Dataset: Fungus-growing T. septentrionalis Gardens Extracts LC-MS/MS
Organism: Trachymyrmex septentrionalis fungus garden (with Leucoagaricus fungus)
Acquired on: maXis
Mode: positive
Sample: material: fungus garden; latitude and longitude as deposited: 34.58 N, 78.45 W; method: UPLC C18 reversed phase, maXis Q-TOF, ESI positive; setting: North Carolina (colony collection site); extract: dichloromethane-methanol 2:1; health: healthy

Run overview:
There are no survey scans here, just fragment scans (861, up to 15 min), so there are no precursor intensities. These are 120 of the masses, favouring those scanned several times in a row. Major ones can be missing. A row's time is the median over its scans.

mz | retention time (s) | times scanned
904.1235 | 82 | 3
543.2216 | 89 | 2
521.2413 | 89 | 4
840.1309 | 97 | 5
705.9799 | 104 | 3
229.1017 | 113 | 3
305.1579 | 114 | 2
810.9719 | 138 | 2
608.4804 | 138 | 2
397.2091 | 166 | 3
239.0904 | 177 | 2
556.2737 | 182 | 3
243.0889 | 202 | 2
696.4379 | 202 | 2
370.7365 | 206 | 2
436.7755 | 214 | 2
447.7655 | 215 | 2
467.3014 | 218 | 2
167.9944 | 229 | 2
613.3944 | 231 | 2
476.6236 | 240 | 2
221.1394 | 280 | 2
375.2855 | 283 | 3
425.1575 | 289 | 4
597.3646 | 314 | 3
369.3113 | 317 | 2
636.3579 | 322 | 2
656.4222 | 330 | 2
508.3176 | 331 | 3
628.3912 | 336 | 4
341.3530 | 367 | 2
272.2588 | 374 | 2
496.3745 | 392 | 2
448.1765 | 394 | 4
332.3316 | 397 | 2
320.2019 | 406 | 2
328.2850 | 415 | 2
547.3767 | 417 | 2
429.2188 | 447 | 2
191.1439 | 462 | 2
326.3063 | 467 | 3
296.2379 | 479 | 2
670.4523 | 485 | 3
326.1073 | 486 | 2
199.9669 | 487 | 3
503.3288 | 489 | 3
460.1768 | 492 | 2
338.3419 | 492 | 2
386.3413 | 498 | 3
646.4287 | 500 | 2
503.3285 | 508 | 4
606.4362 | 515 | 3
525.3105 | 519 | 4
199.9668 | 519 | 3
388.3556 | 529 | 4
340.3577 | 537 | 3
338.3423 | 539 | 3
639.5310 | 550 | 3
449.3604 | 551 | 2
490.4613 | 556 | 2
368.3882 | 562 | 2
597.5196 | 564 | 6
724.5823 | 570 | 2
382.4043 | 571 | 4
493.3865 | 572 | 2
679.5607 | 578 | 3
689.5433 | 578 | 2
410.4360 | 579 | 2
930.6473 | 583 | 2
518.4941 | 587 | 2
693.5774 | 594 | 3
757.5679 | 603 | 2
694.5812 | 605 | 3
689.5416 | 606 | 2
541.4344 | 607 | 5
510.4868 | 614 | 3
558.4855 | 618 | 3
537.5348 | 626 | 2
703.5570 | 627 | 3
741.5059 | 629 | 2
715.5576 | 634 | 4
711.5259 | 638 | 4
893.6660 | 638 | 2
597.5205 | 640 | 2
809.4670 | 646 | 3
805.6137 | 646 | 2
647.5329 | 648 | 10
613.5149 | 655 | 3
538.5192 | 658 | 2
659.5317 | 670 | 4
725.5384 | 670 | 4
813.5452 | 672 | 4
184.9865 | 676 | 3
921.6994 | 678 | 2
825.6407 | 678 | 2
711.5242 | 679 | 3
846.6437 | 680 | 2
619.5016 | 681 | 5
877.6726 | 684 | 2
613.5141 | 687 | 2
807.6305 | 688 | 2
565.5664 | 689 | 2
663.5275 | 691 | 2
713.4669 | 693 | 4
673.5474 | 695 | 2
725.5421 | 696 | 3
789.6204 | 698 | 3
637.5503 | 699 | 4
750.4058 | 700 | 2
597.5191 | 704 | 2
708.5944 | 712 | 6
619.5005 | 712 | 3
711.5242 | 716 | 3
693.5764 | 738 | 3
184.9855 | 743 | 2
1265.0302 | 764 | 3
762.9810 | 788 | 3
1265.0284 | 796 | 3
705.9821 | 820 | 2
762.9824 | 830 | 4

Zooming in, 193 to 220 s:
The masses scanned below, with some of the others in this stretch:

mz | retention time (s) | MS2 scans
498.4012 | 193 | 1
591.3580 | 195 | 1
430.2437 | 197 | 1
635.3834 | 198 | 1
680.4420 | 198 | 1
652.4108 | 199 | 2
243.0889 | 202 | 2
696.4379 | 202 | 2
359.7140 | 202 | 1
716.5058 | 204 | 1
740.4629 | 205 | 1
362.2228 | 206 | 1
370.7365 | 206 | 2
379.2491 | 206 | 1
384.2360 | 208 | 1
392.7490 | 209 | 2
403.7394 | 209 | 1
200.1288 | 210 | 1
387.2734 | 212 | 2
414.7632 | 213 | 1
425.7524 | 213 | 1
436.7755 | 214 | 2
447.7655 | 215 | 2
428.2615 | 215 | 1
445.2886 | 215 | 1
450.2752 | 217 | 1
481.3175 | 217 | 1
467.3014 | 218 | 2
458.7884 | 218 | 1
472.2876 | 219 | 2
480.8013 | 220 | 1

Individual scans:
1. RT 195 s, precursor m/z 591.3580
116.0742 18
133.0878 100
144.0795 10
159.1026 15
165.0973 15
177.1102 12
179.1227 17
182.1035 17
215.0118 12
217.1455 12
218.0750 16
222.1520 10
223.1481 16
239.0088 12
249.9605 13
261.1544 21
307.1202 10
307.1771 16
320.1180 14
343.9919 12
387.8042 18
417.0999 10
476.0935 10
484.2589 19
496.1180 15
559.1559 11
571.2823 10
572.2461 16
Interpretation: Ion formula probably C26H55O14+. A better scan would help confirm this. Some main peaks are unassigned, so the spectrum may be mixed.

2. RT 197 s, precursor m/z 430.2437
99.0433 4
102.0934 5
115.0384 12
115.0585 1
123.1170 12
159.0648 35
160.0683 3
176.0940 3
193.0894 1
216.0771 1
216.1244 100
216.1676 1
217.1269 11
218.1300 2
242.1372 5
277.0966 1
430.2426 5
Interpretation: Likely COC(=O)CCC(=O)OCCN1C(C)(C)CC(OC(=O)CCC(=O)OC)CC1(C)C (C21H35NO8, [M+H]+).
Peak formulas, by exact mass:
  m/z 99.0433 C5H7O2+
  m/z 115.0384 C5H7O3+ (piece *C(=O)CCC(=O)OC)
  m/z 123.1170 C9H15+
  m/z 159.0648 C7H11O4+ (piece *CCOC(=O)CCC(=O)OC)
  m/z 216.1244 C10H18NO4+
  m/z 242.1372 C12H20NO4+ (loss of C9H16O4)
  m/z 430.2426 C21H36NO8+ (precursor)
Possible structures for C21H35NO8 [M+H]+ (probability):
  COC(=O)CCC(=O)OCCN1C(C)(C)CC(OC(=O)CCC(=O)OC)CC1(C)C 0.78
  not listed 0.22

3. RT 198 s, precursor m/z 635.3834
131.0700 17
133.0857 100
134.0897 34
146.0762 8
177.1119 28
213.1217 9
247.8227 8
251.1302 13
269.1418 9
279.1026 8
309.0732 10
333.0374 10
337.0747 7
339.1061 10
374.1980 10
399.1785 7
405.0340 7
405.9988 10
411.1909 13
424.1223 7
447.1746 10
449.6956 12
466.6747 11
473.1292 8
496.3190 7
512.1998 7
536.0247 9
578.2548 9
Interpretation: Likely HO-PEG14-OH, OCCOCCOCCOCCOCCOCCOCCOCCOCCOCCOCCOCCOCCOCCO (C28H58O15, [M+H]+).
Peak formulas, by exact mass:
  m/z 131.0700 C6H11O3+
  m/z 133.0857 C6H13O3+ (piece *CCOCCOCCO)
  m/z 177.1119 C8H17O4+ (piece *CCOCCOCCOCCO)
  m/z 279.1026 C18H15O3+
  m/z 337.0747 C12H17O11+
  m/z 339.1061 C16H19O8+
Possible structures for C28H58O15 [M+H]+ (probability):
  HO-PEG14-OH, OCCOCCOCCOCCOCCOCCOCCOCCOCCOCCOCCOCCOCCOCCO 0.83
  not listed 0.17

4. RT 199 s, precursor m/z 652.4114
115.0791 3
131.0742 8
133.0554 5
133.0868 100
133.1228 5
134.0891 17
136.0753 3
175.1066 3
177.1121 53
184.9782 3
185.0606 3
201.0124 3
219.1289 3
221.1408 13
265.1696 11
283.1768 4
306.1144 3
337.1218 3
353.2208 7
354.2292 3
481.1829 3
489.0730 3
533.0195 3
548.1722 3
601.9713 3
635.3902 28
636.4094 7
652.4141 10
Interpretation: Appears at about the same time as scan 3, and the two masses fit one molecule, C28H58O15, as [M+H]+ there and [M+NH4]+ here. Tentatively HO-PEG14-OH, OCCOCCOCCOCCOCCOCCOCCOCCOCCOCCOCCOCCOCCOCCO (C28H58O15, [M+NH4]+).
Peak formulas, by exact mass:
  m/z 133.0868 C6H13O3+
  m/z 133.1228 C7H17O2+
  m/z 177.1121 C8H17O4+
  m/z 221.1408 C13H19NO2+•
  m/z 265.1696 C15H23NO3+•
  m/z 283.1768 C12H27O7+
  m/z 635.3902 C28H59O15+ (loss of NH3)
  m/z 652.4141 C28H62NO15+ (precursor)
Possible structures for C28H58O15 [M+NH4]+ (probability):
  HO-PEG14-OH, OCCOCCOCCOCCOCCOCCOCCOCCOCCOCCOCCOCCOCCOCCO 0.50
  not listed 0.50

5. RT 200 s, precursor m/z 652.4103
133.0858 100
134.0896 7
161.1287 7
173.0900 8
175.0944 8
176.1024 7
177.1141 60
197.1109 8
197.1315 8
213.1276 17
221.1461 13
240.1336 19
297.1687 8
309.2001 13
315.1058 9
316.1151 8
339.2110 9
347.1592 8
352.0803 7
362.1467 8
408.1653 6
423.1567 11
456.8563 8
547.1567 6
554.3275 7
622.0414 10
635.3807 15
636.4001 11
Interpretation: Appears at about the same time as scan 3, and the two masses fit one molecule, C28H58O15, as [M+H]+ there and [M+NH4]+ here. The ion is then C28H62NO15+.
Peak formulas, by exact mass:
  m/z 133.0858 C6H13O3+
  m/z 177.1141 C11H15NO+•
  m/z 197.1315 C15H17+
  m/z 213.1276 C15H17O+
  m/z 297.1687 C16H25O5+
  m/z 315.1058 C14H19O8+
  m/z 339.2110 C26H27+
  m/z 635.3807 C28H59O15+ (loss of NH3)

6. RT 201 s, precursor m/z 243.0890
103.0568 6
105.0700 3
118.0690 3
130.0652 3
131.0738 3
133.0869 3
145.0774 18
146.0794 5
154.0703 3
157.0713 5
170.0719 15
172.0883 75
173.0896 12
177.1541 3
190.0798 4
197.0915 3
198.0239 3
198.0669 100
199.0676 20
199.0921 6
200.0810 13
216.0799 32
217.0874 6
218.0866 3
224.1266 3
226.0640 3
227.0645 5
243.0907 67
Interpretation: Losses from the precursor: HCN to 216.0799, CH3NO to 198.0669. Tentative formulas, best first: C11H16ClN2O2+ 0.75. The first would be C11H15ClN2O2 as [M+H]+. If C11H16ClN2O2+: fragments: 216.0799 C10H15ClNO2+, 198.0669 C10H13ClNO+, 172.0883 C9H15ClN+, 170.0719 C9H13ClN+.

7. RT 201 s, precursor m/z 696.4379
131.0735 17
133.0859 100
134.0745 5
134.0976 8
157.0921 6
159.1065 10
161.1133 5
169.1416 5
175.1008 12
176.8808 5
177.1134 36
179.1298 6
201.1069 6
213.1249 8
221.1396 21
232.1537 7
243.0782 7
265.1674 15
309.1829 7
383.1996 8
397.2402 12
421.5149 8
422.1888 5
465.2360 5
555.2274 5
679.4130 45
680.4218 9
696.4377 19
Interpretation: Likely HO-PEG15-OH, OCCOCCOCCOCCOCCOCCOCCOCCOCCOCCOCCOCCOCCOCCOCCO (C30H62O16, [M+NH4]+).
Peak formulas, by exact mass:
  m/z 133.0859 C6H13O3+ (piece *CCOCCOCCO)
  m/z 177.1134 C8H17O4+ (piece *CCOCCOCCOCCO)
  m/z 221.1396 C10H21O5+ (piece *CCOCCOCCOCCOCCO)
  m/z 232.1537 C11H22NO4+
  m/z 265.1674 C15H23NO3+•
  m/z 309.1829 C21H25O2+
  m/z 422.1888 C14H32NO13+
  m/z 679.4130 C30H63O16+ (loss of NH3)
  m/z 696.4377 C30H66NO16+ (precursor)
Possible structures for C30H62O16 [M+NH4]+ (probability):
  HO-PEG15-OH, OCCOCCOCCOCCOCCOCCOCCOCCOCCOCCOCCOCCOCCOCCOCCO 0.89
  not listed 0.11

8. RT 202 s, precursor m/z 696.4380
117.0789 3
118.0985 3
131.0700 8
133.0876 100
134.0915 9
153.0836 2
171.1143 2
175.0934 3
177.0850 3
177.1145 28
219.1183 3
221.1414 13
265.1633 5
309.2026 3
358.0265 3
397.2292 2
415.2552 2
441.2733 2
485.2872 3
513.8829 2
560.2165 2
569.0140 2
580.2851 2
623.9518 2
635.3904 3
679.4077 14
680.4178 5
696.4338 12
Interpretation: Ion formula probably C30H66NO16+.
Peak formulas, by exact mass:
  m/z 131.0700 C6H11O3+
  m/z 177.1145 C11H15NO+•
  m/z 221.1414 C13H19NO2+•
  m/z 265.1633 C12H25O6+
  m/z 679.4077 C30H63O16+ (loss of NH3)
  m/z 696.4338 C30H66NO16+ (precursor)

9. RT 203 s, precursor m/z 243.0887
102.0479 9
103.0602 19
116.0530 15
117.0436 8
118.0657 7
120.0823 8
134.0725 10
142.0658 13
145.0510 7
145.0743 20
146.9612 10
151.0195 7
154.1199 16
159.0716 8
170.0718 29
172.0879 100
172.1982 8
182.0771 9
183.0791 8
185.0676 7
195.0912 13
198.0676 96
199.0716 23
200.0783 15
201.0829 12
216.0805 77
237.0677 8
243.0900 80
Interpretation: Likely lumichrome, Cc1cc2nc3[nH]c(=O)[nH]c(=O)c3nc2cc1C (C12H10N4O2, [M+H]+).
Peak formulas, by exact mass:
  m/z 117.0436 C7H5N2+ (loss of C5H6N2O2)
  m/z 118.0657 C8H8N+ (loss of C4H3N3O2)
  m/z 142.0658 C10H8N+ (loss of C2H3N3O2)
  m/z 145.0510 C7H5N4+ (loss of C5H6O2)
  m/z 170.0718 C10H8N3+ (loss of C2H3NO2)
  m/z 172.0879 C10H10N3+ (loss of C2HNO2)
  m/z 198.0676 C11H8N3O+ (loss of CH3NO)
  m/z 243.0900 C12H11N4O2+ (precursor)
Possible structures for C12H10N4O2 [M+H]+ (probability):
  lumichrome, Cc1cc2nc3[nH]c(=O)[nH]c(=O)c3nc2cc1C 0.84
  not listed 0.16

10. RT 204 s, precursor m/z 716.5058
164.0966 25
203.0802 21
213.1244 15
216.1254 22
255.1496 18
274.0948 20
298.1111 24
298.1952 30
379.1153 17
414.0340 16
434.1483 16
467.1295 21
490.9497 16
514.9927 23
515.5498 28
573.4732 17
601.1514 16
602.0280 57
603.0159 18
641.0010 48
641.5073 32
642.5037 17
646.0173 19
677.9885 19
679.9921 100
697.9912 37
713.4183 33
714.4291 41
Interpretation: Losses from the precursor: C2H2O3 to 642.5037.

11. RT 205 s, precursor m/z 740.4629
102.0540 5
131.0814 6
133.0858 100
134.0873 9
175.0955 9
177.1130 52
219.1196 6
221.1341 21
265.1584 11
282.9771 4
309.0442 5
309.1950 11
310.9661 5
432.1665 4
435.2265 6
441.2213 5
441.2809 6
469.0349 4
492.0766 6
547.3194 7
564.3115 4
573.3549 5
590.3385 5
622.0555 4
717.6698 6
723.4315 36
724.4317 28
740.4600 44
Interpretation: Ion formula probably C32H70NO17+.
Peak formulas, by exact mass:
  m/z 133.0858 C6H13O3+
  m/z 175.0955 C8H15O4+
  m/z 177.1130 C8H17O4+
  m/z 221.1341 C17H17+
  m/z 265.1584 C19H21O+
  m/z 309.0442 C10H13O11+
  m/z 309.1950 C17H27NO4+•
  m/z 724.4317 C31H66NO17+ (loss of CH4)
  m/z 740.4600 C32H70NO17+ (precursor)

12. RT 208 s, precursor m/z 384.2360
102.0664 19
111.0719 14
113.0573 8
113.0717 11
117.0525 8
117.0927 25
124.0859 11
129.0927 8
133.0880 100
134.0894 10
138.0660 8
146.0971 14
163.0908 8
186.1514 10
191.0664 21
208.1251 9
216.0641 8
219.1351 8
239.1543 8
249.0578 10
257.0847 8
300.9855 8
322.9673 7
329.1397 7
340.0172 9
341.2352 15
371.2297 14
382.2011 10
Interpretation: Small ions: 146.0971 C10H12N+, 113.0717 C5H9N2O+.

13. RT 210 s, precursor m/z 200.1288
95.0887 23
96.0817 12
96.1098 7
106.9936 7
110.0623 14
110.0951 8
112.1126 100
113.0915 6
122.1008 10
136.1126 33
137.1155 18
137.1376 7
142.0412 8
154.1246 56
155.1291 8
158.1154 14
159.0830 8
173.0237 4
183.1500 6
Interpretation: Ion formula probably C10H18NO3+. The call may need more than this one scan.
Peak formulas, by exact mass:
  m/z 96.0817 C6H10N+ (loss of C4H8O3)
  m/z 112.1126 C7H14N+ (loss of C3H4O3)
  m/z 136.1126 C9H14N+ (loss of CH2O2 + H2O)

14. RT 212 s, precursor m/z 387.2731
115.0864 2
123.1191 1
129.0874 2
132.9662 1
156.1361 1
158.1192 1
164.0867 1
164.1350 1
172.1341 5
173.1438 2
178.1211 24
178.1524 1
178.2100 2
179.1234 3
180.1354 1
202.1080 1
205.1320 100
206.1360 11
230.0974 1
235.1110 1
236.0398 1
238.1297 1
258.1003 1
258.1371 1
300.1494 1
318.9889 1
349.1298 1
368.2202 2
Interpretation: Ion formula C20H36N4NaO2+; adduct and structure open.
Peak formulas, by exact mass:
  m/z 172.1341 C9H18NO2+
  m/z 178.1211 C9H17NNaO+
  m/z 205.1320 C10H18N2NaO+ (loss of C10H18N2O)

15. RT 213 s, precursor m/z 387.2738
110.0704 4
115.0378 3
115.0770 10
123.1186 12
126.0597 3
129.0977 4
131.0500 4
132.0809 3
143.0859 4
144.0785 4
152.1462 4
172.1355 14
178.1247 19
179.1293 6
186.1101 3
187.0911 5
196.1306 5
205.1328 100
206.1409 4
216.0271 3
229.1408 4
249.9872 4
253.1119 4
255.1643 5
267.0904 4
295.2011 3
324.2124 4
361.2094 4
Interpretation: Ion formula C20H36N4NaO2+; adduct and structure open. A better scan would help confirm this.
Peak formulas, by exact mass:
  m/z 143.0859 C11H11+
  m/z 196.1306 C9H19NNaO2+ (loss of C11H17N3)
  m/z 229.1408 C11H18N4Na+ (loss of C9H18O2)

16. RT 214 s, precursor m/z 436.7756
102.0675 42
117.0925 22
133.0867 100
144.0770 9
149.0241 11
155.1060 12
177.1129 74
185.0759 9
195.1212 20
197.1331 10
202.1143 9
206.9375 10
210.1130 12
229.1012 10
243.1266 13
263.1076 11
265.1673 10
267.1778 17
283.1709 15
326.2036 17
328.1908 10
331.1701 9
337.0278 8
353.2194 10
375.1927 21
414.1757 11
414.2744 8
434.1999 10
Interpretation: Small ions: 133.0867 C6H13O3+. Possible markers: 133.0867 (polyethylene glycol unit).

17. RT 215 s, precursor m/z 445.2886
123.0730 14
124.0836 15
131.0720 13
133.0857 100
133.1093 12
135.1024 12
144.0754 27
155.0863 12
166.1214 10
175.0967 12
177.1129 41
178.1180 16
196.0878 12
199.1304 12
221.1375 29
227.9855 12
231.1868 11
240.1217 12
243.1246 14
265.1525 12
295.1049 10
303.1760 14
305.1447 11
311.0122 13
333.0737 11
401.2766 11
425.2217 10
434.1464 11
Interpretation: Small ions: 155.0863 C12H11+, 135.1024 C6H15O3+.

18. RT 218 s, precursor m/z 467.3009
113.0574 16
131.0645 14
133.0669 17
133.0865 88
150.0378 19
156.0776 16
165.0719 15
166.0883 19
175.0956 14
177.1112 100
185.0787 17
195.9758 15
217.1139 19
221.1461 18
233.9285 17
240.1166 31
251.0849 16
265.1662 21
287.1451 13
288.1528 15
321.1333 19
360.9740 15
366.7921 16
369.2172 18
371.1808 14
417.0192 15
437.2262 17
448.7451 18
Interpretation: Ion formula probably C26H43O7+. Some main peaks are unassigned, so the spectrum may be mixed.

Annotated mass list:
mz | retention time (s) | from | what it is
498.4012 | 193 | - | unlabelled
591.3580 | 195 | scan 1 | tentatively C26H55O14+ (the spectrum may be mixed)
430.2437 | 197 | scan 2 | likely COC(=O)CCC(=O)OCCN1C(C)(C)CC(OC(=O)CCC(=O)OC)CC1(C)C, C21H35NO8 [M+H]+, usually a lab contaminant
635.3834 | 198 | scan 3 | likely HO-PEG14-OH, C28H58O15 [M+H]+, usually a lab contaminant
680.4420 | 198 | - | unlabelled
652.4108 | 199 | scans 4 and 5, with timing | probably [M+NH4]+ of the molecule that gives 635.3834 (likely HO-PEG14-OH), usually a lab contaminant
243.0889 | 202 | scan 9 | likely lumichrome, C12H10N4O2 [M+H]+
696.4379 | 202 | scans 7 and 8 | likely HO-PEG15-OH, C30H62O16 [M+NH4]+, usually a lab contaminant
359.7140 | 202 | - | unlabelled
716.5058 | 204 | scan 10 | unlabelled
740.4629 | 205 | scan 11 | tentatively C32H70NO17+
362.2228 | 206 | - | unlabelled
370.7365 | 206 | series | likely a PEG-type polymer or detergent, in a series 44.026 Da apart in neutral mass
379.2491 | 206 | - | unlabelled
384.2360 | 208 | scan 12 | unlabelled
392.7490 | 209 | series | likely a PEG-type polymer or detergent, in a series 44.026 Da apart in neutral mass
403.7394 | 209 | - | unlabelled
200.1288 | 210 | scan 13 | tentatively C10H18NO3+
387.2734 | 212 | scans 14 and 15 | C20H36N4NaO2+
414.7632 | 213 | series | likely a PEG-type polymer or detergent, in a series 44.026 Da apart in neutral mass
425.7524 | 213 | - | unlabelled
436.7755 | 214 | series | likely a PEG-type polymer or detergent, in a series 44.026 Da apart in neutral mass
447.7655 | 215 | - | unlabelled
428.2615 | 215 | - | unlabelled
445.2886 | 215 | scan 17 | unlabelled
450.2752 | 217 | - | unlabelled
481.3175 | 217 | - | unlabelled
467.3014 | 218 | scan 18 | tentatively C26H43O7+ (the spectrum may be mixed)
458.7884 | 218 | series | likely a PEG-type polymer or detergent, in a series 44.026 Da apart in neutral mass
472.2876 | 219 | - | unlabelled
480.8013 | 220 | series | likely a PEG-type polymer or detergent, in a series 44.026 Da apart in neutral mass

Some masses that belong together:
- At 198 s, 2 masses probably come from one molecule, likely HO-PEG14-OH (C28H58O15), usually a lab contaminant: 635.3834 [M+H]+ and 652.4108 [M+NH4]+.